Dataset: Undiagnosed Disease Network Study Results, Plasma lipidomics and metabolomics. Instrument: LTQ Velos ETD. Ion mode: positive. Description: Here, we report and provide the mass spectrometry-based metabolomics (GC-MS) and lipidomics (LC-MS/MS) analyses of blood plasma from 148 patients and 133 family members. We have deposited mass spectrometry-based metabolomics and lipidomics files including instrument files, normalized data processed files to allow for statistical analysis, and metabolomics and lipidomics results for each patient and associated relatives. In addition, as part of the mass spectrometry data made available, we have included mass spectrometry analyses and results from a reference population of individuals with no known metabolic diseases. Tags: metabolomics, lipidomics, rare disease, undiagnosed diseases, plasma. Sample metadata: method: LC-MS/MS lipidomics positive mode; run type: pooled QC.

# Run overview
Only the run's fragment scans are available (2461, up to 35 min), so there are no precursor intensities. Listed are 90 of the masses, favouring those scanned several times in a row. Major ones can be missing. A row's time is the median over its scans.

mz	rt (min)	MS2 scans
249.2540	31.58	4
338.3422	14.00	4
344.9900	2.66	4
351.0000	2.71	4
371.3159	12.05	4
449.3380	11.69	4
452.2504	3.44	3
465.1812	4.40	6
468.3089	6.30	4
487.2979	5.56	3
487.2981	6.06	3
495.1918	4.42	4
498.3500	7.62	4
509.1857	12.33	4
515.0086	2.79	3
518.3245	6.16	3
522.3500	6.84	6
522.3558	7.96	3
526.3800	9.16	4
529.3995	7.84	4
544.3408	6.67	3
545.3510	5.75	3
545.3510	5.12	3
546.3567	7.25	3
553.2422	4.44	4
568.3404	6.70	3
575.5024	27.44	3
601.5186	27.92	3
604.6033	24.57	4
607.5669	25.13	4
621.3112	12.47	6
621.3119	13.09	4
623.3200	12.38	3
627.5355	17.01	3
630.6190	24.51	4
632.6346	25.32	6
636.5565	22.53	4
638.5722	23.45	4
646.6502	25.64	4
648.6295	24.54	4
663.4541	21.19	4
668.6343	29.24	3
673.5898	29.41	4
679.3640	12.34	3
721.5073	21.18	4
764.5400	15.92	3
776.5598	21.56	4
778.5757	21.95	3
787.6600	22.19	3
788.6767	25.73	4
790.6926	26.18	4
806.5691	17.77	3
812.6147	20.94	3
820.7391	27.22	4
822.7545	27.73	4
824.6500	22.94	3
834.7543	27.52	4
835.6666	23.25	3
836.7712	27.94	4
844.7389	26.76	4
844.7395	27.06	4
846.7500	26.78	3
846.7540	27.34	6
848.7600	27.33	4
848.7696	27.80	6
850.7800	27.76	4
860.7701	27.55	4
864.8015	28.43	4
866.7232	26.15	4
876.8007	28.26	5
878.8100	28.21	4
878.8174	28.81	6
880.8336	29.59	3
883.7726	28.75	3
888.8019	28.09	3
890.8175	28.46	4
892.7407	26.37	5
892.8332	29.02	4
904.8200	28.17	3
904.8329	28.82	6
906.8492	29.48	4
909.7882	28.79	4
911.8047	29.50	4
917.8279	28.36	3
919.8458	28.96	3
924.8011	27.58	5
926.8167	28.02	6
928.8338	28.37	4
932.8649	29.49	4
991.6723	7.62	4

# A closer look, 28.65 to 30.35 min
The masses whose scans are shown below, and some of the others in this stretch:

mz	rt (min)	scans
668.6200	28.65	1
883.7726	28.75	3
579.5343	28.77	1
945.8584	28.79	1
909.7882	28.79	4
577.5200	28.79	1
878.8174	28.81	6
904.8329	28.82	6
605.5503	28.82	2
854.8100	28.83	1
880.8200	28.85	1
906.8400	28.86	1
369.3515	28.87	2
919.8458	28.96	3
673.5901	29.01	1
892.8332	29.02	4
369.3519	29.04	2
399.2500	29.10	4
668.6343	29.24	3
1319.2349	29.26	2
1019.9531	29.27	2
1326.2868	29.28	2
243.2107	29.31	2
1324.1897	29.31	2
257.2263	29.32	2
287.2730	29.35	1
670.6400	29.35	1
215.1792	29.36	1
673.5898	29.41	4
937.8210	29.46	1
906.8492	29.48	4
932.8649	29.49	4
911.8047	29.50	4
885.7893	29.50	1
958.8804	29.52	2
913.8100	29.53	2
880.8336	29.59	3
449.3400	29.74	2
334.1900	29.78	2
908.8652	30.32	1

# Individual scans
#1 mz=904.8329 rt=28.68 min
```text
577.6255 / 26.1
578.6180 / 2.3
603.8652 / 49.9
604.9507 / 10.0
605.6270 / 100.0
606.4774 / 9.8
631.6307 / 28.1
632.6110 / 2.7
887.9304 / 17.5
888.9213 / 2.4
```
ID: Best ion formula, uncertain: C57H110NO6+. A better scan would help confirm this.

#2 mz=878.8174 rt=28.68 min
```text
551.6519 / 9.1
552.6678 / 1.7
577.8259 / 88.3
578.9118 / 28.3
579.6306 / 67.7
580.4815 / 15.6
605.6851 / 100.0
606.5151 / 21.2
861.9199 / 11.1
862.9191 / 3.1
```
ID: Best ion formula, uncertain: C55H108NO6+. (p = 0.76)

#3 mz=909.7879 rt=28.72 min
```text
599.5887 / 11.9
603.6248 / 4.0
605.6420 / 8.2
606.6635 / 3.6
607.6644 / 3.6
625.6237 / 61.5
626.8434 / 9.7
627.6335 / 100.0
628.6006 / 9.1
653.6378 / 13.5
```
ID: Ion formula C57H106NaO6+; adduct and structure open. A better scan would help confirm this.

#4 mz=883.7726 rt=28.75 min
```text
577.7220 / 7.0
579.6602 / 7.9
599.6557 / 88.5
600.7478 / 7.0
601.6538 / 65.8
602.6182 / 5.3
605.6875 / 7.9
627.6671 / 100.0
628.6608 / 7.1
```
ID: Ion formula C55H104NaO6+; adduct and structure open. A better scan would help confirm this.

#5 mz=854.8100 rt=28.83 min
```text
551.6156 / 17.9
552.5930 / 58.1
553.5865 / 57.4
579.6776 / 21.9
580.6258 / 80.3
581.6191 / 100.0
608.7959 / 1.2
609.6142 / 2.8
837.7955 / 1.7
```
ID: Best ion formula, uncertain: C53H106NO6+. The selected precursor is its M+2 isotope peak.

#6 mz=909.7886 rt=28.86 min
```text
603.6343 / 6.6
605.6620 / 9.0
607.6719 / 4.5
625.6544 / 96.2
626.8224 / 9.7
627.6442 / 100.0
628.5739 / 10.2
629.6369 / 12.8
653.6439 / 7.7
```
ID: Ion formula C57H106NaO6+; adduct and structure open. A better scan would help confirm this.

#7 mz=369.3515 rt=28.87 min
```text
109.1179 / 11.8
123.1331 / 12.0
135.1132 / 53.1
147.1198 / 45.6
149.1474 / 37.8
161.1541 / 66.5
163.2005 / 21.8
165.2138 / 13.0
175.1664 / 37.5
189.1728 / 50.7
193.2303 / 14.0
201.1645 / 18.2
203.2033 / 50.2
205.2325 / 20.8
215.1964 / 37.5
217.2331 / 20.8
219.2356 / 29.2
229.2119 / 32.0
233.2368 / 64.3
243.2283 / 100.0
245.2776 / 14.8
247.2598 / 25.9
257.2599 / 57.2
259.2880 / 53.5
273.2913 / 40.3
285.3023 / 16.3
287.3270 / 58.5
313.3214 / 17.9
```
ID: Ion formula C27H45+; adduct and structure open. A better scan would help confirm this. Some main peaks are unassigned, so the spectrum may be mixed.

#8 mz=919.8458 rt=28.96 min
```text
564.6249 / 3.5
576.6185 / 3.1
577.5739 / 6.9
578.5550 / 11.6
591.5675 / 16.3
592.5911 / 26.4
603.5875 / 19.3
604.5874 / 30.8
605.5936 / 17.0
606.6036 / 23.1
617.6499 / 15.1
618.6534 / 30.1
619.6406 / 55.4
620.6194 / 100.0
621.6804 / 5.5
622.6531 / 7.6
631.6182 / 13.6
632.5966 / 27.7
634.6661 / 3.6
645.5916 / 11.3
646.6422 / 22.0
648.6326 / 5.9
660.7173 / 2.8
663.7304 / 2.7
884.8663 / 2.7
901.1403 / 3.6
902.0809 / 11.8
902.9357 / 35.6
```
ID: Best ion formula, uncertain: C57H111N2O6+. Another ion of the same compound would help confirm this. (p = 0.67).
Peak assignments:
  648.6326 C42H82NO3+
  645.5916 C41H77N2O3+
  632.5966 C41H78NO3+
  622.6531 C41H84NO2+
  619.6406 C42H83O2+
  618.6534 C42H84NO+

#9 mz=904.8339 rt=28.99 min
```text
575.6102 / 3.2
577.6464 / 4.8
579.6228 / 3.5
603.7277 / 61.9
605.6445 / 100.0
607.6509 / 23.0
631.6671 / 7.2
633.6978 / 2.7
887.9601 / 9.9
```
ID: Best ion formula, uncertain: C57H110NO6+.

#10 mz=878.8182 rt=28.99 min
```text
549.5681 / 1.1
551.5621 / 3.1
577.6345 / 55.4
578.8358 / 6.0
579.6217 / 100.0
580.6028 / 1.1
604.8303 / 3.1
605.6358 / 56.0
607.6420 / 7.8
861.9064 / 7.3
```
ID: Ion formula C55H108NO6+; adduct and structure open. A better scan would help confirm this.

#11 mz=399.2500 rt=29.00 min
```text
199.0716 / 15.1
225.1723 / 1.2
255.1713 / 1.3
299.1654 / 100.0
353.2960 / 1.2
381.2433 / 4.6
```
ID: Best ion formula, uncertain: C18H40O7P+. A better scan would help confirm this. Some main peaks are unassigned, so the spectrum may be mixed.

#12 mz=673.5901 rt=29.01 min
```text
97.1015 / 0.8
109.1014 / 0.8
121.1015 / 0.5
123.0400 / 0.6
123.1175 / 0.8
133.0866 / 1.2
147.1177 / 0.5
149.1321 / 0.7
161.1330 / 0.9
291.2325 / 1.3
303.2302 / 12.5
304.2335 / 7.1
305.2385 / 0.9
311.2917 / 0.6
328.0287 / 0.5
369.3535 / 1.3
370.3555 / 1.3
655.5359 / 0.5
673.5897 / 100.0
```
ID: Likely formula C45H78O2 ([M+Na]+, ion C45H78NaO2+). A better scan would help confirm this. (p = 0.76).
Peak assignments:
  673.5897 C45H78NaO2+ (precursor)
  369.3535 C27H45+
  303.2302 C18H32NaO2+
  291.2325 C19H31O2+
  161.1330 C12H17+
  149.1321 C11H17+
  147.1177 C11H15+
  123.1175 C9H15+
  121.1015 C9H13+
  109.1014 C8H13+
  97.1015 C7H13+

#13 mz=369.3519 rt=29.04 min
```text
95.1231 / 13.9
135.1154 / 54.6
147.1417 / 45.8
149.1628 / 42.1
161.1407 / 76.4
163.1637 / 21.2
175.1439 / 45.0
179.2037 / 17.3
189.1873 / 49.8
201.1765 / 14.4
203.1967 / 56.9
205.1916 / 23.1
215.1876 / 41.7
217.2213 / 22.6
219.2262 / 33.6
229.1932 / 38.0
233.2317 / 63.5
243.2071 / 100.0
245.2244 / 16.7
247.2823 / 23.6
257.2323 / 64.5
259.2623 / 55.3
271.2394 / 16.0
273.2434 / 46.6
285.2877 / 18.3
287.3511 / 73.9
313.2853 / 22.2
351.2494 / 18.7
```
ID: Best ion formula, uncertain: C27H45+. A better scan would help confirm this. Some main peaks are unassigned, so the spectrum may be mixed.

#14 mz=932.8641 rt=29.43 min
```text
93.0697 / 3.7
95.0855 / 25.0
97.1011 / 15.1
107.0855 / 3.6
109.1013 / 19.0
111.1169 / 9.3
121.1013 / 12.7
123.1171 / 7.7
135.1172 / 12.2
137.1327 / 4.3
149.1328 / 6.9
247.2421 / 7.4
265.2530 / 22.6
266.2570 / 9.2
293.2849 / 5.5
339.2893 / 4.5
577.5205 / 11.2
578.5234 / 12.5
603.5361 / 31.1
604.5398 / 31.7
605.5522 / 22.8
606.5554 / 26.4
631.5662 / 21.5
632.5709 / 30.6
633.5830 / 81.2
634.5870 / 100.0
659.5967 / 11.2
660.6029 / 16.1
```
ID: triacylglycerol; TG 56:2; C59H110O6; [M+NH4]+.
Peak assignments:
  660.6029 C43H80O4+•
  659.5967 C43H79O4+
  633.5830 C41H77O4+
  631.5662 C41H75O4+
  605.5522 C39H73O4+
  603.5361 C39H71O4+
  577.5205 C37H69O4+
  339.2893 C21H39O3+
  293.2849 C20H37O+
  265.2530 C18H33O+
  247.2421 C18H31+
  149.1328 C11H17+
  137.1327 C10H17+
  135.1172 C10H15+
  123.1171 C9H15+
  121.1013 C9H13+
  111.1169 C8H15+
  109.1013 C8H13+
  97.1011 C7H13+
  95.0855 C7H11+

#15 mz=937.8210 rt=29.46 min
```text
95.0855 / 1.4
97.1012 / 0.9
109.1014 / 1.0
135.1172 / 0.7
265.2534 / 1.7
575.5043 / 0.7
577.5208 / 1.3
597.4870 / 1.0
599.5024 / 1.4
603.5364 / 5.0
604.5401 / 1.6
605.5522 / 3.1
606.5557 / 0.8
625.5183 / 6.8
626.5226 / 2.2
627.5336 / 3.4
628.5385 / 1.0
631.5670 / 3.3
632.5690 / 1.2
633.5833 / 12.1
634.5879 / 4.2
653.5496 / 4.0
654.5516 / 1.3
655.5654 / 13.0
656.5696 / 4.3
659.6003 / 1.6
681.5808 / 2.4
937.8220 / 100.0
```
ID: Comes out with scan 14, and together they fit one molecule, C59H110O6, as [M+NH4]+ there and [M+Na]+ here. So this ion is probably C59H110NaO6+.
Peak assignments:
  937.8220 C59H110NaO6+ (precursor)
  681.5808 C43H78NaO4+
  659.6003 C43H79O4+
  653.5496 C41H74NaO4+
  625.5183 C39H70NaO4+
  605.5522 C39H73O4+
  603.5364 C39H71O4+
  597.4870 C37H66NaO4+
  577.5208 C37H69O4+
  265.2534 C18H33O+
  135.1172 C10H15+
  109.1014 C8H13+
  97.1012 C7H13+
  95.0855 C7H11+

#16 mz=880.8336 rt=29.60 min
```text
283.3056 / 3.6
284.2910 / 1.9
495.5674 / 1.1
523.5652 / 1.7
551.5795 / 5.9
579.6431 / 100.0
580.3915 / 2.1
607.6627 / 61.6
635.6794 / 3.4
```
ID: Ion formula C55H110NO6+; adduct and structure open. (p = 0.92).
Peak assignments:
  579.6431 C40H83O+
  551.5795 C37H75O2+

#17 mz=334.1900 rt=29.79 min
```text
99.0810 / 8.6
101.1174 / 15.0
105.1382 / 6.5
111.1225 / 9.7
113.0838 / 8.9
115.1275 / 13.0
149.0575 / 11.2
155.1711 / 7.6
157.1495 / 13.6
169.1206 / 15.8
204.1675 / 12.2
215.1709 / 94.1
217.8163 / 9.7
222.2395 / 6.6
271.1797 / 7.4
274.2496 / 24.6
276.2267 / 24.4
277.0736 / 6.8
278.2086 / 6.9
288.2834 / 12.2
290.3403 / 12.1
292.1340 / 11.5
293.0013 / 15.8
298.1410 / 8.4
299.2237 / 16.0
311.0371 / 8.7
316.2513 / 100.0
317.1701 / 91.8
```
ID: Low-mass fragments fit 99.0810 C6H11O+. No formula scored well. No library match.

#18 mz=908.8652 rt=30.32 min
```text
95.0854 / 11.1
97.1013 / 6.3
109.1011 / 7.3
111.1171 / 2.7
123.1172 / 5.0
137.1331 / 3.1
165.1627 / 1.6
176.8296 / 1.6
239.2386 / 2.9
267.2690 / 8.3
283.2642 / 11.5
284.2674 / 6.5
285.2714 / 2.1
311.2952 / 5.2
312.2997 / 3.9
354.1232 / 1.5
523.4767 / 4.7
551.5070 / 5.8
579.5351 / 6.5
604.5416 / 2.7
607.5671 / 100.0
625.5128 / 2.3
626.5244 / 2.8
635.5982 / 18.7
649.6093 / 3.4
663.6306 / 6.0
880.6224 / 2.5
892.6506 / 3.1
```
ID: Level 3: TG 54:0 | C57H110O6 | [M+NH4]+.
Peak assignments:
  663.6306 C43H83O4+
  635.5982 C41H79O4+
  607.5671 C39H75O4+
  579.5351 C37H71O4+
  551.5070 C35H67O4+
  311.2952 C20H39O2+
  283.2642 C18H35O2+
  267.2690 C18H35O+
  123.1172 C9H15+
  109.1011 C8H13+
  97.1013 C7H13+
  95.0854 C7H11+

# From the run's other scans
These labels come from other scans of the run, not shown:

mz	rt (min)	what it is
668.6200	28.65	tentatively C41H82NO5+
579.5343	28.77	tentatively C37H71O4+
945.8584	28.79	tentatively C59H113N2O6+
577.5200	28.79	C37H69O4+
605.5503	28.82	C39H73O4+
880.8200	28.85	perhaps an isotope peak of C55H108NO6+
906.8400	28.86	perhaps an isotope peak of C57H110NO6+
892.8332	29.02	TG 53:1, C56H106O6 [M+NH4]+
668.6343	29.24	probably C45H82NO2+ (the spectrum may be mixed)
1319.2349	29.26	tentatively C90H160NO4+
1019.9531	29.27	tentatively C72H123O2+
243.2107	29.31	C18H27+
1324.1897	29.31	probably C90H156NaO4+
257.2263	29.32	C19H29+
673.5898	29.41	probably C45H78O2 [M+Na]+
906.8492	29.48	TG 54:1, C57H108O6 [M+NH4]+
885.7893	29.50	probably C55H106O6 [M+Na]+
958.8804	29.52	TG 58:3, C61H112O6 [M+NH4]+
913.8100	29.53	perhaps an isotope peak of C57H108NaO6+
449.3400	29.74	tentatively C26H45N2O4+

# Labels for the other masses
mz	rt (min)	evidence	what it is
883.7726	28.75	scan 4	probably C55H104NaO6+
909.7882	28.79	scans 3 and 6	probably C57H106NaO6+
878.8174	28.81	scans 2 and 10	tentatively C55H108NO6+
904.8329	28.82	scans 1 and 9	tentatively C57H110NO6+
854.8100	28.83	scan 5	perhaps an isotope peak of C53H106NO6+
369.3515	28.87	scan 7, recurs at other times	probably C27H45+ (the spectrum may be mixed) (perhaps background, or a peak's tail)
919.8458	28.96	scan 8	tentatively C57H111N2O6+
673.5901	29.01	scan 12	probably C45H78O2 [M+Na]+
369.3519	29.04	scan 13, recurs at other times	tentatively C27H45+ (the spectrum may be mixed) (perhaps background, or a peak's tail)
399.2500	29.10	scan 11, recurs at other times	tentatively C18H40O7P+ (the spectrum may be mixed) (perhaps background, or a peak's tail)
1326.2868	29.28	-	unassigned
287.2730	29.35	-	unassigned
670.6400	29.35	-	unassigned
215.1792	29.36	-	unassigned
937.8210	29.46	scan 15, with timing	probably [M+Na]+ of the molecule that gives 932.8649 (TG 56:2)
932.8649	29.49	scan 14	TG 56:2, C59H110O6 [M+NH4]+
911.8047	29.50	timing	probably [M+Na]+ of the molecule that gives 906.8492 (TG 54:1)
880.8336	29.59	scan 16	C55H110NO6+
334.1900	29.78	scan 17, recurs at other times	unassigned (perhaps background, or a peak's tail)
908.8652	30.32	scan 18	TG 54:0, C57H110O6 [M+NH4]+

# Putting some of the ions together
- At 29.48 min, 2 masses probably come from one molecule, TG 54:1 (C57H108O6): 906.8492 [M+NH4]+ and 911.8047 [M+Na]+.
- At 29.49 min, 2 masses probably come from one molecule, TG 56:2 (C59H110O6): 932.8649 [M+NH4]+ and 937.8210 [M+Na]+.